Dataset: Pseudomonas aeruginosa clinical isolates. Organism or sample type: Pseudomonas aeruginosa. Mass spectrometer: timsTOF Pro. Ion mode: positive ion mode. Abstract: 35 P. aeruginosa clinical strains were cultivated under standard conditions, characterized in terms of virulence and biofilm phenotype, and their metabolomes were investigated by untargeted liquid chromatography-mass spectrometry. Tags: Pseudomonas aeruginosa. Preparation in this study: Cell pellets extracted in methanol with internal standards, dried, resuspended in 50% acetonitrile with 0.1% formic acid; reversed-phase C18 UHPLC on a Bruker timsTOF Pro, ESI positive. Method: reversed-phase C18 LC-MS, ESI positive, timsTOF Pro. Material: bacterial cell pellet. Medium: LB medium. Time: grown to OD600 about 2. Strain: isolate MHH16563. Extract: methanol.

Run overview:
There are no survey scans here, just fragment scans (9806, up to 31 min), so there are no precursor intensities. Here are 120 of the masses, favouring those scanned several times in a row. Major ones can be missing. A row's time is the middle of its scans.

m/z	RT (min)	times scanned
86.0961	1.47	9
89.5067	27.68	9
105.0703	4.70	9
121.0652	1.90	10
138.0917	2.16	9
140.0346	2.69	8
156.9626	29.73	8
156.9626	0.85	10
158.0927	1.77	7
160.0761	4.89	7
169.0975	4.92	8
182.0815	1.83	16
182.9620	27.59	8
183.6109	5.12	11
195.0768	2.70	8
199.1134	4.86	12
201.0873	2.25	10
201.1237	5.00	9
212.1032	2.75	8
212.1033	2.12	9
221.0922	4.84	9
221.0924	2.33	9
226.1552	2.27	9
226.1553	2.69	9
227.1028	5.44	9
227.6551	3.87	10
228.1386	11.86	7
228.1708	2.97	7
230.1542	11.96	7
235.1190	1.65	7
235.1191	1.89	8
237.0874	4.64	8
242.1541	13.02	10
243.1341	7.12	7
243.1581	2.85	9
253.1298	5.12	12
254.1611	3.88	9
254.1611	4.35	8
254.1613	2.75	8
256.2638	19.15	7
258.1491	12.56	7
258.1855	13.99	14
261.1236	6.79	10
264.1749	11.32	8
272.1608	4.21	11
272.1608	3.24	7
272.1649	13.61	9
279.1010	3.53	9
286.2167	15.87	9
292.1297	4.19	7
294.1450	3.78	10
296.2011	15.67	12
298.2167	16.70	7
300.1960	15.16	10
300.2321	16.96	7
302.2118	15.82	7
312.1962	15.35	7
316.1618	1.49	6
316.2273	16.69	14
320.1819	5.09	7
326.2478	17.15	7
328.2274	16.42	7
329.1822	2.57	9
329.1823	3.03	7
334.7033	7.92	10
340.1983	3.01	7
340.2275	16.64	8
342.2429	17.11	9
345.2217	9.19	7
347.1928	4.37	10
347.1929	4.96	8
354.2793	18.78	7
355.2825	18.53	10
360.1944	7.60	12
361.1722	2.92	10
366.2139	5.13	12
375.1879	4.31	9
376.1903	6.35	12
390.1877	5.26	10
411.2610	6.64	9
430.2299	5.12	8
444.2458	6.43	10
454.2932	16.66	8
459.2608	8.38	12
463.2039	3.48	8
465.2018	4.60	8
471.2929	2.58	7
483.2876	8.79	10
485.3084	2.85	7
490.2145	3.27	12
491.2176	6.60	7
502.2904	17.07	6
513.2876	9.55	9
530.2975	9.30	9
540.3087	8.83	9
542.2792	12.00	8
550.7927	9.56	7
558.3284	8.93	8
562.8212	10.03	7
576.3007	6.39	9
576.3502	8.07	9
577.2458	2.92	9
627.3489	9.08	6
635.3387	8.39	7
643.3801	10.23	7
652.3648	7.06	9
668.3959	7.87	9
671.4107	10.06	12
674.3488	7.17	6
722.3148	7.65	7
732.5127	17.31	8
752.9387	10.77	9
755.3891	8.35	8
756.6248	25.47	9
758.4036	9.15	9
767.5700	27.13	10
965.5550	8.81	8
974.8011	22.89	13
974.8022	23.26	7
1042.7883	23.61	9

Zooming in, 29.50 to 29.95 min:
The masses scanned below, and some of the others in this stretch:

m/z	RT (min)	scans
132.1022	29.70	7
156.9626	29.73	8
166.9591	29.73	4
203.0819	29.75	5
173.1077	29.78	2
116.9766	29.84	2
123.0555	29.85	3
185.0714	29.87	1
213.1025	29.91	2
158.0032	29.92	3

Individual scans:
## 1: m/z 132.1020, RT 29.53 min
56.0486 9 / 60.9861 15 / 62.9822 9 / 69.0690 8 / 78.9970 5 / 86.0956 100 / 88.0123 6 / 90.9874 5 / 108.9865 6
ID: Composition C6H14NO2+; not identified further. This scan alone may not settle the call.

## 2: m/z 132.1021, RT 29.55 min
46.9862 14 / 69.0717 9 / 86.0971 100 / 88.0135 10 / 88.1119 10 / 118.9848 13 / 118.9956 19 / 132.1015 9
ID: Ion C6H14NO2+, likely [M+H]+ of C6H13NO2; structure open. Class: Carboxylic acids and derivatives.
Peaks: 132.1015 = C6H14NO2+ (precursor) | 88.1119 = C5H14N+ (CO2 lost) | 86.0971 = C5H12N+ (CH2O2 lost)
Chance of each structure for C6H13NO2 [M+H]+: Leucine, CC(C)CC(N)C(=O)O, p=0.37 | Norleucine, CCCCC(N)C(=O)O, p=0.08 | none of these, p=0.55

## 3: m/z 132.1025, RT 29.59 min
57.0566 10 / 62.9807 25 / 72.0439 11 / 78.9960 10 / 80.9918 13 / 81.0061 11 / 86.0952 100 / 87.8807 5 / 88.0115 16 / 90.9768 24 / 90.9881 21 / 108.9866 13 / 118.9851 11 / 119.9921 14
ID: Composition C6H14NO2+; not identified further. This scan alone may not settle the call. Some main peaks are unassigned, so the spectrum may be mixed.

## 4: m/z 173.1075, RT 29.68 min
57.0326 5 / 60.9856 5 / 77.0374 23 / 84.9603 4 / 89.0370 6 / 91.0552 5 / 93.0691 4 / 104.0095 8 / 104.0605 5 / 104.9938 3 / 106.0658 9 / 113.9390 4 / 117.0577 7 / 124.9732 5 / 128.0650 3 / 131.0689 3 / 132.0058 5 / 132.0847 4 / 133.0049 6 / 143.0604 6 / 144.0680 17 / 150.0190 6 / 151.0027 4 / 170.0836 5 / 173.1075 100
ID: Tentative composition C11H13N2+.

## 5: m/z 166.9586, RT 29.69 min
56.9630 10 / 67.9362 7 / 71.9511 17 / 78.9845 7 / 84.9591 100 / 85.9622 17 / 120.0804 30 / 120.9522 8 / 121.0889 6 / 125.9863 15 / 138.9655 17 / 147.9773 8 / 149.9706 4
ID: Likely inorganic or metal-containing ion.

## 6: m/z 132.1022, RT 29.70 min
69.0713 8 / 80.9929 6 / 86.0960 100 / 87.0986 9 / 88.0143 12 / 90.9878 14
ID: [M+H]+ of C6H13NO2; a weak lead is Leucine, CC(C)CC(N)C(=O)O or something close to it. Class: Carboxylic acids and derivatives. This scan alone may not settle the call.
Peaks: 86.0960 = C5H12N+ (CH2O2 lost)

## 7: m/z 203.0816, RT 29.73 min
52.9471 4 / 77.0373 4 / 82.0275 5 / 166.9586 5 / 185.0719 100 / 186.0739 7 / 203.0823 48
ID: Likely Vasicinone, O=c1c2ccccc2nc2n1CCC2O (C11H10N2O2, [M+H]+). Class: Diazanaphthalenes. This scan alone may not settle the call.
Peaks: 203.0823 = C11H11N2O2+ (precursor) | 185.0719 = C11H9N2O+ (H2O lost)
Chance of each structure for C11H10N2O2 [M+H]+: Vasicinone, O=c1c2ccccc2nc2n1CCC2O, p=0.82 | none of these, p=0.18

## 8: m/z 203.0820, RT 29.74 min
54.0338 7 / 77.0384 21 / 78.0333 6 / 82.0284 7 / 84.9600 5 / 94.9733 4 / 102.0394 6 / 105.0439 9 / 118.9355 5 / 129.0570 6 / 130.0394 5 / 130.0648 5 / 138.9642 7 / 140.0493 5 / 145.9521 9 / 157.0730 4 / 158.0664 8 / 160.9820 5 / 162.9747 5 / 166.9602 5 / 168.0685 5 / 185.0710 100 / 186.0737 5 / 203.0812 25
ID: Likely Vasicinone, O=c1c2ccccc2nc2n1CCC2O or a close isomer (C11H10N2O2, [M+H]+). Class: Diazanaphthalenes.
Peaks: 203.0812 = C11H11N2O2+ (precursor) | 185.0710 = C11H9N2O+ (H2O lost) | 140.0493 = C10H6N+ (CH5NO2 lost) | 130.0648 = C9H8N+ (C2H3NO2 lost) | 82.0284 = C4H4NO+ | 78.0333 = C5H4N+ | 77.0384 = C6H5+ | 54.0338 = C3H4N+
Chance of each structure for C11H10N2O2 [M+H]+: Vasicinone, O=c1c2ccccc2nc2n1CCC2O, p=0.41 | none of these, p=0.59

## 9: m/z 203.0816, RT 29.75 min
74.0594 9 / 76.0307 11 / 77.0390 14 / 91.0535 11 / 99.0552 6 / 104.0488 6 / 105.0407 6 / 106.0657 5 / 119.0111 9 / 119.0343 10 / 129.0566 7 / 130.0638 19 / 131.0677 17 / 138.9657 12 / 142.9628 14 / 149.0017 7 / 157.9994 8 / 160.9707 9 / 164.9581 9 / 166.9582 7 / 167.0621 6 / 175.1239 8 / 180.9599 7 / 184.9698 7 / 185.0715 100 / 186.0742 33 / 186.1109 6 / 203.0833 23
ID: [M+H]+ of C11H10N2O2; best candidate, uncertain: Vasicinone, O=c1c2ccccc2nc2n1CCC2O.
Peaks: 203.0833 = C11H11N2O2+ (precursor) | 185.0715 = C11H9N2O+ (H2O lost) | 106.0657 = C7H8N+ (C4H3NO2 lost) | 104.0488 = C7H6N+ (C4H5NO2 lost) | 99.0552 = C4H7N2O+ | 91.0535 = C7H7+ | 77.0390 = C6H5+ | 76.0307 = C6H4+•
Chance of each structure for C11H10N2O2 [M+H]+: Vasicinone, O=c1c2ccccc2nc2n1CCC2O, p=0.57 | none of these, p=0.43

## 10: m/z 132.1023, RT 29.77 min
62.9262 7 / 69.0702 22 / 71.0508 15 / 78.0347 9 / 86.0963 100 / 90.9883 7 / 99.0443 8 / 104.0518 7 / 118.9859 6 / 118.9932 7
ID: Ion C6H14NO2+, likely [M+H]+ of C6H13NO2; structure open. Class: Carboxylic acids and derivatives.
Peaks: 86.0963 = C5H12N+ (CH2O2 lost) | 69.0702 = C5H9+ (CH5NO2 lost)
Chance of each structure for C6H13NO2 [M+H]+: Leucine, CC(C)CC(N)C(=O)O, p=0.34 | Isoleucine, CCC(C)C(N)C(=O)O, p=0.09 | Norleucine, CCCCC(N)C(=O)O, p=0.05 | none of these, p=0.52

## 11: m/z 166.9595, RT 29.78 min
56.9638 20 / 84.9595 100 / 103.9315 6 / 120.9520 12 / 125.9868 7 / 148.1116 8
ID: Likely inorganic or metal-containing ion.

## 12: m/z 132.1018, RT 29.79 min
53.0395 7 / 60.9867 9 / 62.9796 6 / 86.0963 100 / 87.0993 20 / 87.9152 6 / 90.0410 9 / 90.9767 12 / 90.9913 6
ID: Ion C6H14NO2+, likely [M+H]+ of C6H13NO2; structure open. Class: Carboxylic acids and derivatives.
Peaks: 86.0963 = C5H12N+ (CH2O2 lost) | 53.0395 = C4H5+
Chance of each structure for C6H13NO2 [M+H]+: Isoleucine, CCC(C)C(N)C(=O)O, p=0.13 | Leucine, CC(C)CC(N)C(=O)O, p=0.04 | none of these, p=0.83

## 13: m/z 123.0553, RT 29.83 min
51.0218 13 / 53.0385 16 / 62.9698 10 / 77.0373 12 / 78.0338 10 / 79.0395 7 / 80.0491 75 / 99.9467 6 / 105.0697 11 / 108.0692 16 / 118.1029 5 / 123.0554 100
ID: Likely Nicotinamide, NC(=O)c1cccnc1 (C6H6N2O, [M+H]+). Class: Pyridines and derivatives. This scan alone may not settle the call.
Peaks: 123.0554 = C6H7N2O+ (precursor) | 80.0491 = C5H6N+ (HNCO lost) | 78.0338 = C5H4N+ (CH3NO lost) | 53.0385 = C4H5+ (C2H2N2O lost)
Chance of each structure for C6H6N2O [M+H]+: Nicotinamide, NC(=O)c1cccnc1, p=0.81 | none of these, p=0.19

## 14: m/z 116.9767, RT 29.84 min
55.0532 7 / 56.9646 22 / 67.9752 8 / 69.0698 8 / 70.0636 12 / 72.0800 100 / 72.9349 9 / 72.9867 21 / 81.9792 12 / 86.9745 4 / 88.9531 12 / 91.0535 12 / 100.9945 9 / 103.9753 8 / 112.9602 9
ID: Precursor loses CO2 to 72.9867. No confident formula. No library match.

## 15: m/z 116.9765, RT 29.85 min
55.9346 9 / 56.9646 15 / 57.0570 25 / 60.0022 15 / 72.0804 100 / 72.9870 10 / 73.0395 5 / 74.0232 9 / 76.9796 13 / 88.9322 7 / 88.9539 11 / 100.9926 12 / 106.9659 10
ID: Precursor loses CO2 to 72.9870. No confident formula. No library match.

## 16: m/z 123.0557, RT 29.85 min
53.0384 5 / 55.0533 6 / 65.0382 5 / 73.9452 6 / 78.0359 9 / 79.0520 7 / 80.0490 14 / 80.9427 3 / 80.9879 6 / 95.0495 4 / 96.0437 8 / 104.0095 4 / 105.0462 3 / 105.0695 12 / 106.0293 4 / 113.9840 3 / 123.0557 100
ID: Composition C6H7N2O+; not identified further. This scan alone may not settle the call.

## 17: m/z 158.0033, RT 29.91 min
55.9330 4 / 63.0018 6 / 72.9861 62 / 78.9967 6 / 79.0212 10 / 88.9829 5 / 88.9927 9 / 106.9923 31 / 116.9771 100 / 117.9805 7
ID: Likely inorganic or metal-containing ion.

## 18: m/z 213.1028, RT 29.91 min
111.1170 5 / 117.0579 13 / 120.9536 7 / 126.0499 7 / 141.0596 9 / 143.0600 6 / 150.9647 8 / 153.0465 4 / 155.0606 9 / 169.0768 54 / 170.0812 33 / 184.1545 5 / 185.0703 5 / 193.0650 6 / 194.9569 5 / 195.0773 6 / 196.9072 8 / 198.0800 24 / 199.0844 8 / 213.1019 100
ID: Ion C13H13N2O+, likely [M+H]+ of C13H12N2O; structure open.
Peaks: 213.1019 = C13H13N2O+ (precursor) | 198.0800 = C12H10N2O+• | 185.0703 = C11H9N2O+ (C2H4 lost) | 169.0768 = C11H9N2+ (C2H4O lost) | 155.0606 = C10H7N2+ (C3H6O lost) | 143.0600 = C9H7N2+ (C4H6O lost) | 117.0579 = C8H7N+•
Chance of each structure for C13H12N2O [M+H]+: Harmine, COc1ccc2c(c1)[nH]c1c(C)nccc12, p=0.43 | 6-Methoxyharman, COc1ccc2[nH]c3c(C)nccc3c2c1, p=0.26 | none of these, p=0.31

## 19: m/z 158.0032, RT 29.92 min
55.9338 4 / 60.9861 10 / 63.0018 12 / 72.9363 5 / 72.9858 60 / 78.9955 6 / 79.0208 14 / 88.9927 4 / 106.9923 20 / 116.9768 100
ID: Likely inorganic or metal-containing ion.

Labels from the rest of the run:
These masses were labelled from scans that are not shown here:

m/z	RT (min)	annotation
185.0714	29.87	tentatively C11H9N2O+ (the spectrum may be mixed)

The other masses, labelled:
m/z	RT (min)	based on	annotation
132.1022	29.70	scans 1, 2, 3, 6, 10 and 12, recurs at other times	tentatively Leucine or an isomer, C6H13NO2 [M+H]+ (perhaps background, or a peak's tail)
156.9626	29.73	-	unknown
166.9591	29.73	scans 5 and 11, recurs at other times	probably an inorganic or metal-containing ion (perhaps background, or a peak's tail)
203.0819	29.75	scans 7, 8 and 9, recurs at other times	likely Vasicinone, C11H10N2O2 [M+H]+ (perhaps background, or a peak's tail)
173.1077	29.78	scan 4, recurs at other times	tentatively C11H13N2+ (perhaps background, or a peak's tail)
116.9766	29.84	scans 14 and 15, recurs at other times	unknown (perhaps background, or a peak's tail)
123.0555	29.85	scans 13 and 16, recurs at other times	likely Nicotinamide, C6H6N2O [M+H]+ (perhaps background, or a peak's tail)
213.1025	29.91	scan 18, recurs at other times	probably C13H12N2O [M+H]+ (perhaps background, or a peak's tail)
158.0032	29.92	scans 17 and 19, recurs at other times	probably an inorganic or metal-containing ion (perhaps background, or a peak's tail)